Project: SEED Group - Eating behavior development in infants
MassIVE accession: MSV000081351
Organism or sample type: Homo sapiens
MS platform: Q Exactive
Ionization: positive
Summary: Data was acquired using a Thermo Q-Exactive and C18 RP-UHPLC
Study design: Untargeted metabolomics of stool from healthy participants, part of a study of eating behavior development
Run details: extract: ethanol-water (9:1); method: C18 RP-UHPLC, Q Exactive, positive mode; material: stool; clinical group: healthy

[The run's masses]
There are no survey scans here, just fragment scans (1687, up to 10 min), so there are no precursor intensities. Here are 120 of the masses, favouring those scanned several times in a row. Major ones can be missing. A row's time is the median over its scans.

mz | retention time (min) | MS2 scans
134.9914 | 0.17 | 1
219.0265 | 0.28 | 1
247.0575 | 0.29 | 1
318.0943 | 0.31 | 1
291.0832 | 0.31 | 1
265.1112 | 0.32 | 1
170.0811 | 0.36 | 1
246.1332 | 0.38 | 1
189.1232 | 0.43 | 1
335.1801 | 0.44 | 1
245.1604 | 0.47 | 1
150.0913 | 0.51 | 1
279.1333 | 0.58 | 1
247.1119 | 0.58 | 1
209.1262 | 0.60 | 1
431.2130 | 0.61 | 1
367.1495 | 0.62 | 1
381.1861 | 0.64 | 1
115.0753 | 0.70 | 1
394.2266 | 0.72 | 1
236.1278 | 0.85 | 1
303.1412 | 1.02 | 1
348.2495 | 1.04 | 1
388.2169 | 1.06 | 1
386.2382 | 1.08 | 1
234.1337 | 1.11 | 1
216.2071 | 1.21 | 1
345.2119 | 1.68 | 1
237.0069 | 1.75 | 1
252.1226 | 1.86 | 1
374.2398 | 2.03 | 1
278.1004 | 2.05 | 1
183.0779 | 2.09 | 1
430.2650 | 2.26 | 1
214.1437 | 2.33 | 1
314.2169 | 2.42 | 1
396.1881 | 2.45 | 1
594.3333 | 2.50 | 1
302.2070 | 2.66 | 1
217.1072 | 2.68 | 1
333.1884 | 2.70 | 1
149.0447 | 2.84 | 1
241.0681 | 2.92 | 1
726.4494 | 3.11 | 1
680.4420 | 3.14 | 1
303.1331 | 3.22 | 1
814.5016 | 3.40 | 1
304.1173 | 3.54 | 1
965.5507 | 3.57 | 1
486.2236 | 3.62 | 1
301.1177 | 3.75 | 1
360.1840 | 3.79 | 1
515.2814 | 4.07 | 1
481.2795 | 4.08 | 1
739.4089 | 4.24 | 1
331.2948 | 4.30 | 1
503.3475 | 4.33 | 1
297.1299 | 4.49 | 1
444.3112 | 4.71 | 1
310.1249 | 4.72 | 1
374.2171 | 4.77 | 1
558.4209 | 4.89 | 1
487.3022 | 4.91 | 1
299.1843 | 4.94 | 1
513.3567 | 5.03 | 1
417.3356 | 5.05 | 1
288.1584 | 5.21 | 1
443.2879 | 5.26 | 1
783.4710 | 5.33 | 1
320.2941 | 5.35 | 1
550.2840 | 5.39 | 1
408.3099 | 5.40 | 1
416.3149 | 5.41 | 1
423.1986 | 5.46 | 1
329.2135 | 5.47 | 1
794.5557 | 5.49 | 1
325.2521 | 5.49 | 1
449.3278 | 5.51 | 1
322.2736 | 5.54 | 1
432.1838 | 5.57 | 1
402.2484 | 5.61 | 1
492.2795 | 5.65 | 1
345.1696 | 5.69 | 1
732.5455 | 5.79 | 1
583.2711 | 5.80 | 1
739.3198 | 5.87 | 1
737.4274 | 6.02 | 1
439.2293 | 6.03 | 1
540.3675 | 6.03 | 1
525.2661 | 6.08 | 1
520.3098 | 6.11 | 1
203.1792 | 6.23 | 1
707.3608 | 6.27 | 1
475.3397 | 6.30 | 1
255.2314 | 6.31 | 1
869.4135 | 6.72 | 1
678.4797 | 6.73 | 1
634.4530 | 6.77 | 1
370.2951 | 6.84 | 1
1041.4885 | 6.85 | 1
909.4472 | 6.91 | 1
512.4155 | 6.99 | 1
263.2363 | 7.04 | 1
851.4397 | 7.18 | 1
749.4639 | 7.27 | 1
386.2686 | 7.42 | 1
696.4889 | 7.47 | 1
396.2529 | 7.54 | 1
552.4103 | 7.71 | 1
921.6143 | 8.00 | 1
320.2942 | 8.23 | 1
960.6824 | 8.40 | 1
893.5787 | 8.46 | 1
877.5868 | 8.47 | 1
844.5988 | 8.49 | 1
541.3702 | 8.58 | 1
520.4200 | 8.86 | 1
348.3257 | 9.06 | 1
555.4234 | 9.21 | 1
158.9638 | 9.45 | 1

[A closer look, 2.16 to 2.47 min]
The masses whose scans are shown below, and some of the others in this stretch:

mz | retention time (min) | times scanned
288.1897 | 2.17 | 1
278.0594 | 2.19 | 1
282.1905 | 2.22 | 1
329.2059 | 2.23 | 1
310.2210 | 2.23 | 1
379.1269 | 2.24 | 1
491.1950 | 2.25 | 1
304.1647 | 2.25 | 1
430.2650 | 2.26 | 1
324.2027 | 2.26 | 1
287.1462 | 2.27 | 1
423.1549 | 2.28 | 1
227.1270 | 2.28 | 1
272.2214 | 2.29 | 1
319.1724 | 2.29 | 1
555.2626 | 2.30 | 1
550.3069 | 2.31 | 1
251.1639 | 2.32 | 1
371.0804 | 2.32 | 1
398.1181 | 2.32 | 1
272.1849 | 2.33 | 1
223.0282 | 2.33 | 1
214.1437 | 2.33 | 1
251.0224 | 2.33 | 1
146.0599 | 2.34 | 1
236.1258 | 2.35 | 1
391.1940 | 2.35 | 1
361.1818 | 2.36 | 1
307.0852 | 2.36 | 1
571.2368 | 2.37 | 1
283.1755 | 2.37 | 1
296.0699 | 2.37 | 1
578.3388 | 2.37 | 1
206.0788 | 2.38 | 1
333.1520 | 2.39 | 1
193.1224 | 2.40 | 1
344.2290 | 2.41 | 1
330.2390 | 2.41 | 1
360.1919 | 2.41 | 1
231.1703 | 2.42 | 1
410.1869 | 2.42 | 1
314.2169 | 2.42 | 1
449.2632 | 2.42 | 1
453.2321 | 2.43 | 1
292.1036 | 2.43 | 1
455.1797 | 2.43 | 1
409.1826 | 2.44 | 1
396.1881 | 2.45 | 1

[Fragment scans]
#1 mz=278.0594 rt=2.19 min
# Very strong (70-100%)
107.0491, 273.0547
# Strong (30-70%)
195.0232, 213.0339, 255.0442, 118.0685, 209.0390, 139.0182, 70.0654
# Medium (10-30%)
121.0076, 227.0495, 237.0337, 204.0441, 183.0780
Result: Fragments with one fitting formula: 107.0491 C7H7O+, 70.0654 C4H8N+. Possible markers: 70.0654 (proline immonium).

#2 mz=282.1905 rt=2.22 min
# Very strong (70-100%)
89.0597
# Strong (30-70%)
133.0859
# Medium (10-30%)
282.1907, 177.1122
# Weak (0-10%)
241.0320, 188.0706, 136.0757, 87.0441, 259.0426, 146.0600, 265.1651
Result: [M+NH4]+ of C12H24O6, probably 18-Crown-6, C1COCCOCCOCCOCCOCCO1.
Annotated peaks:
282.1907 = precursor
177.1122 = C8H17O4+ loss of C4H11NO2
133.0859 = C6H13O3+ loss of C6H15NO3
89.0597 = C4H9O2+ loss of C8H19NO4
Ranked candidates for C12H24O6 [M+NH4]+:
18-Crown-6, C1COCCOCCOCCOCCOCCO1 (79%)
not listed (21%)

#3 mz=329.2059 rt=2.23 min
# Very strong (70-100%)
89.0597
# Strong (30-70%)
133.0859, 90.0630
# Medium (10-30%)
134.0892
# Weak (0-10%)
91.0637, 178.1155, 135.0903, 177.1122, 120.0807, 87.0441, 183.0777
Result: Fragments with one fitting formula: 133.0859 C6H13O3+, 89.0597 C4H9O2+. Possible markers: 133.0859 (polyethylene glycol unit), 89.0597 (polyethylene glycol unit).

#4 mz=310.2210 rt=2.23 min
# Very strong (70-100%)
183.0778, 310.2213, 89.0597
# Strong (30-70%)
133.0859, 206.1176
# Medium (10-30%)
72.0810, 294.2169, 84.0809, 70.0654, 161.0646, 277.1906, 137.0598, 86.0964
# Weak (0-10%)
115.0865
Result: Best ion formula, uncertain: C14H32NO6+. This scan alone may not settle the call.
Annotated peaks:
310.2213 = precursor
137.0598 = C8H9O2+
133.0859 = C6H13O3+ loss of C8H19NO3
89.0597 = C4H9O2+
86.0964 = C5H12N+
84.0809 = C5H10N+
72.0810 = C4H10N+
70.0654 = C4H8N+

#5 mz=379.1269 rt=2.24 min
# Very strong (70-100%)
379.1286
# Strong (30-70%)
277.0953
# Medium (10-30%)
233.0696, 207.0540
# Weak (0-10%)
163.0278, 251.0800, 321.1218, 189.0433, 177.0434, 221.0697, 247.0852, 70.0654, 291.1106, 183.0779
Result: Likely metal adduct ion.

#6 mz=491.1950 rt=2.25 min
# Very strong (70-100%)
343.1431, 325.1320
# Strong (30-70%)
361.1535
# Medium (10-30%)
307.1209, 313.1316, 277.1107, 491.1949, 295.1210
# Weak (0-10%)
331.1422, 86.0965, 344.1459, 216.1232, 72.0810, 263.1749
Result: Ranked ion formulas (unconfirmed): C31H27N2O4+ 0.74; C23H31N4O6S+ 0.10. The first would be C31H26N2O4 as [M+H]+. Assuming C31H27N2O4+: peaks explained: 361.1535 C22H21N2O3+, 343.1431 C22H19N2O2+, 331.1422 C21H19N2O2+, 325.1320 C22H17N2O+, 86.0965 C5H12N+, 72.0810 C4H10N+.

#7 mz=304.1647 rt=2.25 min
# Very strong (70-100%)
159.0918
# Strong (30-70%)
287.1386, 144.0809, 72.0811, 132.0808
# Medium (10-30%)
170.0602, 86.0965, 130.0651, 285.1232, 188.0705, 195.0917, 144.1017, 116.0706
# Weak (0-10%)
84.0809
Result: Likely Val-trp, CC(C)C(N)C(=O)NC(Cc1c[nH]c2ccccc12)C(=O)O or a close isomer (C16H21N3O3, [M+H]+).
Annotated peaks:
287.1386 = C16H19N2O3+ loss of NH3
195.0917 = C13H11N2+
188.0705 = C11H10NO2+ loss of C5H12N2O
170.0602 = C11H8NO+ loss of C5H14N2O2
159.0918 = C10H11N2+ loss of C6H11NO3
144.1017 = C7H14NO2+ loss of C9H8N2O
144.0809 = C10H10N+ loss of C6H12N2O3
132.0808 = C9H10N+ loss of C7H12N2O3
130.0651 = C9H8N+ loss of C7H14N2O3
116.0706 = C5H10NO2+ loss of C11H12N2O
86.0965 = C5H12N+
84.0809 = C5H10N+
72.0811 = C4H10N+

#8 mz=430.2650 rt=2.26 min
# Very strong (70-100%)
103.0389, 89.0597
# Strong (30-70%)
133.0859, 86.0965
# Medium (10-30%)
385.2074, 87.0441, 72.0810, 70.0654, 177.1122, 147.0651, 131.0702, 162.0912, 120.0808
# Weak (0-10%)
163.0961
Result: Ion formula C18H40NO10+; adduct and structure open.
Annotated peaks:
385.2074 = C16H33O10+ loss of C2H7N
177.1122 = C8H17O4+
163.0961 = C7H15O4+
162.0912 = C10H12NO+
147.0651 = C6H11O4+
133.0859 = C6H13O3+
131.0702 = C6H11O3+
103.0389 = C4H7O3+
89.0597 = C4H9O2+
87.0441 = C4H7O2+

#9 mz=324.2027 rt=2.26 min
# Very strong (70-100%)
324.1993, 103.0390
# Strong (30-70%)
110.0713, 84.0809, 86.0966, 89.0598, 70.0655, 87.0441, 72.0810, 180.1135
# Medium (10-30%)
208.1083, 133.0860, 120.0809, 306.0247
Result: Fragments with one fitting formula: 133.0860 C6H13O3+, 120.0809 C8H10N+, 103.0390 C4H7O3+, 89.0598 C4H9O2+, 87.0441 C4H7O2+, 86.0966 C5H12N+, 84.0809 C5H10N+, 72.0810 C4H10N+, 70.0655 C4H8N+. Possible markers: 133.0860 (polyethylene glycol unit), 120.0809 (phenylalanine immonium), 89.0598 (polyethylene glycol unit).

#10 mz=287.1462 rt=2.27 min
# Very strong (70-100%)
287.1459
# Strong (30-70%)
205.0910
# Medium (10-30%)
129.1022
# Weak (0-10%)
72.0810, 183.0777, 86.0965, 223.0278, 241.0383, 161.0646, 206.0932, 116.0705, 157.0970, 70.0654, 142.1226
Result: Elutes with scan 2, and the two masses fit one molecule, C12H24O6, as [M+NH4]+ there and [M+Na]+ here. Going by this scan only: Fragments with one fitting formula: 116.0705 C5H10NO2+, 86.0965 C5H12N+, 72.0810 C4H10N+, 70.0654 C4H8N+.

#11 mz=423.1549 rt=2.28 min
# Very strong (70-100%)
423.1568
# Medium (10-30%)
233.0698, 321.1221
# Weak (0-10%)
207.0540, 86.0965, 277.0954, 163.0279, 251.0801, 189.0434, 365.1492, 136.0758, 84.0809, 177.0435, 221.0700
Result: Fragments with one fitting formula: 136.0758 C8H10NO+, 86.0965 C5H12N+, 84.0809 C5H10N+. Possible markers: 136.0758 (tyrosine immonium), 86.0965 (leucine or isoleucine immonium), 84.0809 (lysine or pipecolate immonium).

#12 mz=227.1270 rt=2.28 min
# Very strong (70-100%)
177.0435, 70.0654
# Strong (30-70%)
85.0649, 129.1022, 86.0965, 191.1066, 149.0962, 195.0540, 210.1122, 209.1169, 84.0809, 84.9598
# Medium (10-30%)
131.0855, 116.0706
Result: Mass differences fit H2O to 209.1169, 2 H2O to 191.1066. Fragments with one fitting formula: 149.0962 C10H13O+, 86.0965 C5H12N+, 85.0649 C5H9O+, 84.0809 C5H10N+, 70.0654 C4H8N+. Possible markers: 86.0965 (leucine or isoleucine immonium), 84.0809 (lysine or pipecolate immonium), 70.0654 (proline immonium).

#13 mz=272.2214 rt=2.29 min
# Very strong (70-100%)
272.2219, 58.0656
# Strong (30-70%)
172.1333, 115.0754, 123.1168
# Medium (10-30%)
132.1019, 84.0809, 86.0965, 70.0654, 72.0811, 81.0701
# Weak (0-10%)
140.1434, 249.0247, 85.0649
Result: C15H30NO3+; most likely C15H29NO3 as [M+H]+. No structure assigned.
Annotated peaks:
272.2219 = precursor
172.1333 = C9H18NO2+ loss of C6H12O
140.1434 = C9H18N+ loss of C6H12O3
132.1019 = C6H14NO2+ loss of C9H16O
123.1168 = C9H15+ loss of C6H15NO3
115.0754 = C6H11O2+ loss of C9H19NO
86.0965 = C5H12N+ loss of C10H18O3
85.0649 = C5H9O+ loss of C10H21NO2
84.0809 = C5H10N+ loss of C10H20O3
81.0701 = C6H9+ loss of C9H21NO3
72.0811 = C4H10N+
70.0654 = C4H8N+
58.0656 = C3H8N+

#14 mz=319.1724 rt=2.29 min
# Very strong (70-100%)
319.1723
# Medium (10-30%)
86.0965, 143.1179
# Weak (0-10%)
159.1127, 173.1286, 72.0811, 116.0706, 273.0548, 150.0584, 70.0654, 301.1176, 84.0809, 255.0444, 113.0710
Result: Fragments with one fitting formula: 173.1286 C8H17N2O2+, 143.1179 C7H15N2O+, 116.0706 C5H10NO2+, 113.0710 C5H9N2O+, 86.0965 C5H12N+, 84.0809 C5H10N+, 72.0811 C4H10N+, 70.0654 C4H8N+. Possible markers: 86.0965 (leucine or isoleucine immonium), 84.0809 (lysine or pipecolate immonium), 70.0654 (proline immonium).

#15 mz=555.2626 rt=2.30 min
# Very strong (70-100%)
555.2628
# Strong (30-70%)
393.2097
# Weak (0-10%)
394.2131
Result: C22H44NaO14+; most likely C22H44O14 as [M+Na]+. No structure assigned.
Annotated peaks:
555.2628 = precursor
393.2097 = C16H34NaO9+ loss of C6H10O5
Ranked candidates for C22H44O14 [M+Na]+:
OCCOCCOCCOCCOCCOCCOCCOCCOC1OC(CO)C(O)C(O)C1O (in silico) (18%)
not listed (82%)

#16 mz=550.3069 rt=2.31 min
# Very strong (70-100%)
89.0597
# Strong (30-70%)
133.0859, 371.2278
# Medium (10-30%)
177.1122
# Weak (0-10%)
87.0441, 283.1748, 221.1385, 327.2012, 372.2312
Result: Elutes with scan 15, and the two masses fit one molecule, C22H44O14, as [M+Na]+ there and [M+NH4]+ here. So this ion is probably C22H48NO14+.
Annotated peaks:
371.2278 = C16H35O9+ loss of C6H13NO5
177.1122 = C8H17O4+
133.0859 = C6H13O3+
89.0597 = C4H9O2+
87.0441 = C4H7O2+
Ranked candidates for C22H44O14 [M+NH4]+:
OCCOCCOCCOCCOCCOCCOCCOCCOC1OC(CO)C(O)C(O)C1O (in silico) (20%)
not listed (80%)

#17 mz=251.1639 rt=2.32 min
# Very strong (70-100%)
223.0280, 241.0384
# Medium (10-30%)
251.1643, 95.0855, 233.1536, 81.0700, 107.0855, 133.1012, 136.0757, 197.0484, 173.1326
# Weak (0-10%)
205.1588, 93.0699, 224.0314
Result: C15H23O3+; most likely C15H22O3 as [M+H]+. No structure assigned. Much of the strong signal is not assigned to this ion.

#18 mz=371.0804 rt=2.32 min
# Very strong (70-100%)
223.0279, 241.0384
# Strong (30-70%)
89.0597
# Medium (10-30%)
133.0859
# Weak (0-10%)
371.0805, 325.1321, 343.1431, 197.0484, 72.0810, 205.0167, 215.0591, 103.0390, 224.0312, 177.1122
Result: Likely metal adduct ion.

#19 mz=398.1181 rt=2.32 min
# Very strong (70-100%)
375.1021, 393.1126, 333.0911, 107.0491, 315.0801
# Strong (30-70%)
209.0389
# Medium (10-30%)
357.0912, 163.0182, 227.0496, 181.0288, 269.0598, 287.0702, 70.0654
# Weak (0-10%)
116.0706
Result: Fragments with one fitting formula: 116.0706 C5H10NO2+, 107.0491 C7H7O+, 70.0654 C4H8N+.

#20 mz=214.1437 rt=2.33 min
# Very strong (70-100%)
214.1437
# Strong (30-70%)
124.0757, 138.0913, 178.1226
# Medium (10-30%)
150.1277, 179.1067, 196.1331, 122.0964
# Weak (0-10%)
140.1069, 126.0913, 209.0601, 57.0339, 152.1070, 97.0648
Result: Ion formula C11H20NO3+; adduct and structure open.
Annotated peaks:
214.1437 = precursor
196.1331 = C11H18NO2+ loss of H2O
179.1067 = C11H15O2+ loss of H2O + NH3
178.1226 = C11H16NO+ loss of 2 H2O
152.1070 = C9H14NO+ loss of C2H6O2
150.1277 = C10H16N+ loss of CH2O2 + H2O
140.1069 = C8H14NO+ loss of C3H6O2
138.0913 = C8H12NO+ loss of C3H8O2
126.0913 = C7H12NO+ loss of C4H8O2
124.0757 = C7H10NO+ loss of C4H10O2
122.0964 = C8H12N+ loss of C3H8O3
97.0648 = C6H9O+ loss of C5H11NO2
57.0339 = C3H5O+ loss of C8H15NO2

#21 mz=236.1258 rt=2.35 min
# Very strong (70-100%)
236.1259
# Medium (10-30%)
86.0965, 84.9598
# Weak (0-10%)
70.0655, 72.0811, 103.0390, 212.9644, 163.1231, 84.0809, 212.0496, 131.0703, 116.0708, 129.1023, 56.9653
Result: Ion formula C11H19NNaO3+; adduct and structure open. Another ion of the same compound would help confirm this.
Annotated peaks:
236.1259 = precursor
131.0703 = C6H11O3+ loss of C5H8NNa
116.0708 = C5H10NO2+ loss of C6H9NaO
103.0390 = C4H7O3+ loss of C7H12NNa
86.0965 = C5H12N+ loss of C6H7NaO3
84.0809 = C5H10N+ loss of C6H9NaO3
72.0811 = C4H10N+ loss of C7H9NaO3
70.0655 = C4H8N+ loss of C7H11NaO3

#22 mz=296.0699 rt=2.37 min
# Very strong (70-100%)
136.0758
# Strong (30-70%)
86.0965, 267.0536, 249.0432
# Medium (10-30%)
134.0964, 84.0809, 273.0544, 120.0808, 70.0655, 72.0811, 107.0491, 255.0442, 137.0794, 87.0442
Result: Best ion formula, uncertain: C12H14N3O4S+.
Annotated peaks:
255.0442 = C10H11N2O4S+ loss of C2H3N
136.0758 = C8H10NO+ loss of C4H4N2O3S
134.0964 = C9H12N+ loss of C3H2N2O4S
120.0808 = C8H10N+ loss of C4H4N2O4S
107.0491 = C7H7O+ loss of C5H7N3O3S
87.0442 = C4H7O2+
84.0809 = C5H10N+
72.0811 = C4H10N+
70.0655 = C4H8N+

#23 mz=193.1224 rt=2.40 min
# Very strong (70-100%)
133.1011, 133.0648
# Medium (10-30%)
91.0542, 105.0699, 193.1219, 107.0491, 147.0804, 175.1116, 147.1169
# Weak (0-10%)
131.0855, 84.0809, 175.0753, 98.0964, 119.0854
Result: C12H17O2+; most likely C12H16O2 as [M+H]+. No structure assigned.
Annotated peaks:
193.1219 = precursor
175.1116 = C12H15O+ loss of H2O
147.1169 = C11H15+ loss of CH2O2
147.0804 = C10H11O+ loss of C2H6O
133.1011 = C10H13+ loss of C2H4O2
133.0648 = C9H9O+ loss of C3H8O
131.0855 = C10H11+ loss of C2H6O2
119.0854 = C9H11+ loss of C3H6O2
107.0491 = C7H7O+ loss of C5H10O
105.0699 = C8H9+ loss of C4H8O2
91.0542 = C7H7+ loss of C5H10O2
Ranked candidates for C12H16O2 [M+H]+:
Dimethylbenzylcarbinyl acetate, CC(=O)OC(C)(C)Cc1ccccc1 (46%)
C=CC12CCCCC1C(=C)C(=O)OC2 (8%)
C=C1CCC(O)C2(C)C=CC(=O)CC12 (7%)
not listed (39%)

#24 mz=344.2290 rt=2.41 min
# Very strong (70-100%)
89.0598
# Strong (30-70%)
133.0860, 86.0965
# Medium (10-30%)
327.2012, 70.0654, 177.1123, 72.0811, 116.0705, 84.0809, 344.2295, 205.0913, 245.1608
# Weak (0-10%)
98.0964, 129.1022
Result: Ion formula C14H34NO8+; adduct and structure open.
Annotated peaks:
344.2295 = precursor
327.2012 = C14H31O8+ loss of NH3
177.1123 = C8H17O4+
133.0860 = C6H13O3+
89.0598 = C4H9O2+

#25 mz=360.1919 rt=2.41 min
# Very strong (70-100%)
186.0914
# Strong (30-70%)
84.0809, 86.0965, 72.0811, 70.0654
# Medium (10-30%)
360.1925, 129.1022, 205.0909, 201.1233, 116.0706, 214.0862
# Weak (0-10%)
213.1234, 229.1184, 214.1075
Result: Ion formula C19H26N3O4+; adduct and structure open.
Annotated peaks:
360.1925 = precursor
229.1184 = C10H17N2O4+ loss of C9H9N
214.1075 = C10H16NO4+ loss of C9H10N2
214.0862 = C13H12NO2+ loss of C6H14N2O2
213.1234 = C10H17N2O3+ loss of C9H9NO
201.1233 = C9H17N2O3+ loss of C10H9NO
186.0914 = C12H12NO+ loss of C7H14N2O3
129.1022 = C6H13N2O+
116.0706 = C5H10NO2+
86.0965 = C5H12N+
84.0809 = C5H10N+
72.0811 = C4H10N+
70.0654 = C4H8N+

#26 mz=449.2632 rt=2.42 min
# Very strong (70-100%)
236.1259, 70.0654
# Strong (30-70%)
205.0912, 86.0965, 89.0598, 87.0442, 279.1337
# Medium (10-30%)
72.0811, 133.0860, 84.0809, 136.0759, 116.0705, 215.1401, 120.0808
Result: Fragments with one fitting formula: 136.0759 C8H10NO+, 133.0860 C6H13O3+, 120.0808 C8H10N+, 116.0705 C5H10NO2+, 89.0598 C4H9O2+, 87.0442 C4H7O2+, 86.0965 C5H12N+, 84.0809 C5H10N+, 72.0811 C4H10N+, 70.0654 C4H8N+. Possible markers: 136.0759 (tyrosine immonium), 133.0860 (polyethylene glycol unit), 89.0598 (polyethylene glycol unit).

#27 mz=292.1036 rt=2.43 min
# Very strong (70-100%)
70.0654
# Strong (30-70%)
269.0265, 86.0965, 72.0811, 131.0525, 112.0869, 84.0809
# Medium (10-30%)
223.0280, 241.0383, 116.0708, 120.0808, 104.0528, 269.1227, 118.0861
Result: Mass differences fit C6H8O6 to 116.0708. Fragments with one fitting formula: 118.0861 C5H12NO2+, 116.0708 C5H10NO2+, 86.0965 C5H12N+, 84.0809 C5H10N+, 72.0811 C4H10N+, 70.0654 C4H8N+. Possible markers: 86.0965 (leucine or isoleucine immonium), 84.0809 (lysine or pipecolate immonium), 70.0654 (proline immonium).

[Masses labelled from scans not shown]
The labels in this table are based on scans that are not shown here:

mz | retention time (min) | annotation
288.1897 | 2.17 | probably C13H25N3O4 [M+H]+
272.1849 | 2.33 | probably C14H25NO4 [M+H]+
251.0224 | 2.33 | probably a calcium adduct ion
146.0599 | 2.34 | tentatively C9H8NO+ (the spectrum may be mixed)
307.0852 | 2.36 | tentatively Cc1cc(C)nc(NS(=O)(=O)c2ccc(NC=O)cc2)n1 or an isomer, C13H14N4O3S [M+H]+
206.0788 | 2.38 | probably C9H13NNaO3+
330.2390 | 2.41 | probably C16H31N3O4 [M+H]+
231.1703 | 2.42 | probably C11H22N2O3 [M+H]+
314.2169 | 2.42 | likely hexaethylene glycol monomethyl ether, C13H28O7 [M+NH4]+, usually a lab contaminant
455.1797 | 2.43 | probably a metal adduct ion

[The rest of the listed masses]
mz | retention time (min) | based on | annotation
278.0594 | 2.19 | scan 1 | unknown
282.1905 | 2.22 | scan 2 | likely 18-Crown-6, C12H24O6 [M+NH4]+, usually a lab contaminant
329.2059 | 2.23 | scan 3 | unknown
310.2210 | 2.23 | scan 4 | tentatively C14H32NO6+
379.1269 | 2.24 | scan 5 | probably a metal adduct ion
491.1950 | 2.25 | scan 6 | unknown
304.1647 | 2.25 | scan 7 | likely Val-trp or an isomer, C16H21N3O3 [M+H]+
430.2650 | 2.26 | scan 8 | C18H40NO10+
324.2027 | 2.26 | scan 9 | unknown
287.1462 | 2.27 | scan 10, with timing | probably [M+Na]+ of the molecule that gives 282.1905 (likely 18-Crown-6), usually a lab contaminant
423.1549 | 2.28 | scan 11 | unknown
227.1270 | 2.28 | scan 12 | unknown
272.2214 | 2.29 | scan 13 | probably C15H29NO3 [M+H]+
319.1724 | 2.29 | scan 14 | unknown
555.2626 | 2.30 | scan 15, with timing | probably [M+Na]+ of the molecule that gives 550.3069 (C22H44O14)
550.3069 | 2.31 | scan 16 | probably C22H44O14 [M+NH4]+
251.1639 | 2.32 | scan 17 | probably C15H22O3 [M+H]+ (the spectrum may be mixed)
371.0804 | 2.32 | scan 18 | probably a metal adduct ion
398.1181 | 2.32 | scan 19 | unknown
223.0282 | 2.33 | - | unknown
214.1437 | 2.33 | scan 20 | C11H20NO3+
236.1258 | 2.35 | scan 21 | probably C11H19NNaO3+
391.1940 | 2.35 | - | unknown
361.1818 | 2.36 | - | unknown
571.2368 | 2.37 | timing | probably [M+K]+ of the molecule that gives 550.3069 (C22H44O14)
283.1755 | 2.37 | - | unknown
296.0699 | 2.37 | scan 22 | tentatively C12H14N3O4S+
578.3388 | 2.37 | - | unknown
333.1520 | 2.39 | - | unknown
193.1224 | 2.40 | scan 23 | probably C12H16O2 [M+H]+
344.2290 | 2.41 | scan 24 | C14H34NO8+
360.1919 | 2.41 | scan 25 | C19H26N3O4+
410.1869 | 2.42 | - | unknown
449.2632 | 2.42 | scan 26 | unknown
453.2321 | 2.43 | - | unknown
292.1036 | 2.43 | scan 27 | unknown
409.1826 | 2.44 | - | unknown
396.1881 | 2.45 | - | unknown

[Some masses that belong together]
- At 2.22 min, 2 masses probably come from one molecule, likely 18-Crown-6 (C12H24O6), usually a lab contaminant: 282.1905 [M+NH4]+ and 287.1462 [M+Na]+.
- At 2.31 min, 3 masses probably come from one molecule, C22H44O14: 550.3069 [M+NH4]+, 555.2626 [M+Na]+ and 571.2368 [M+K]+.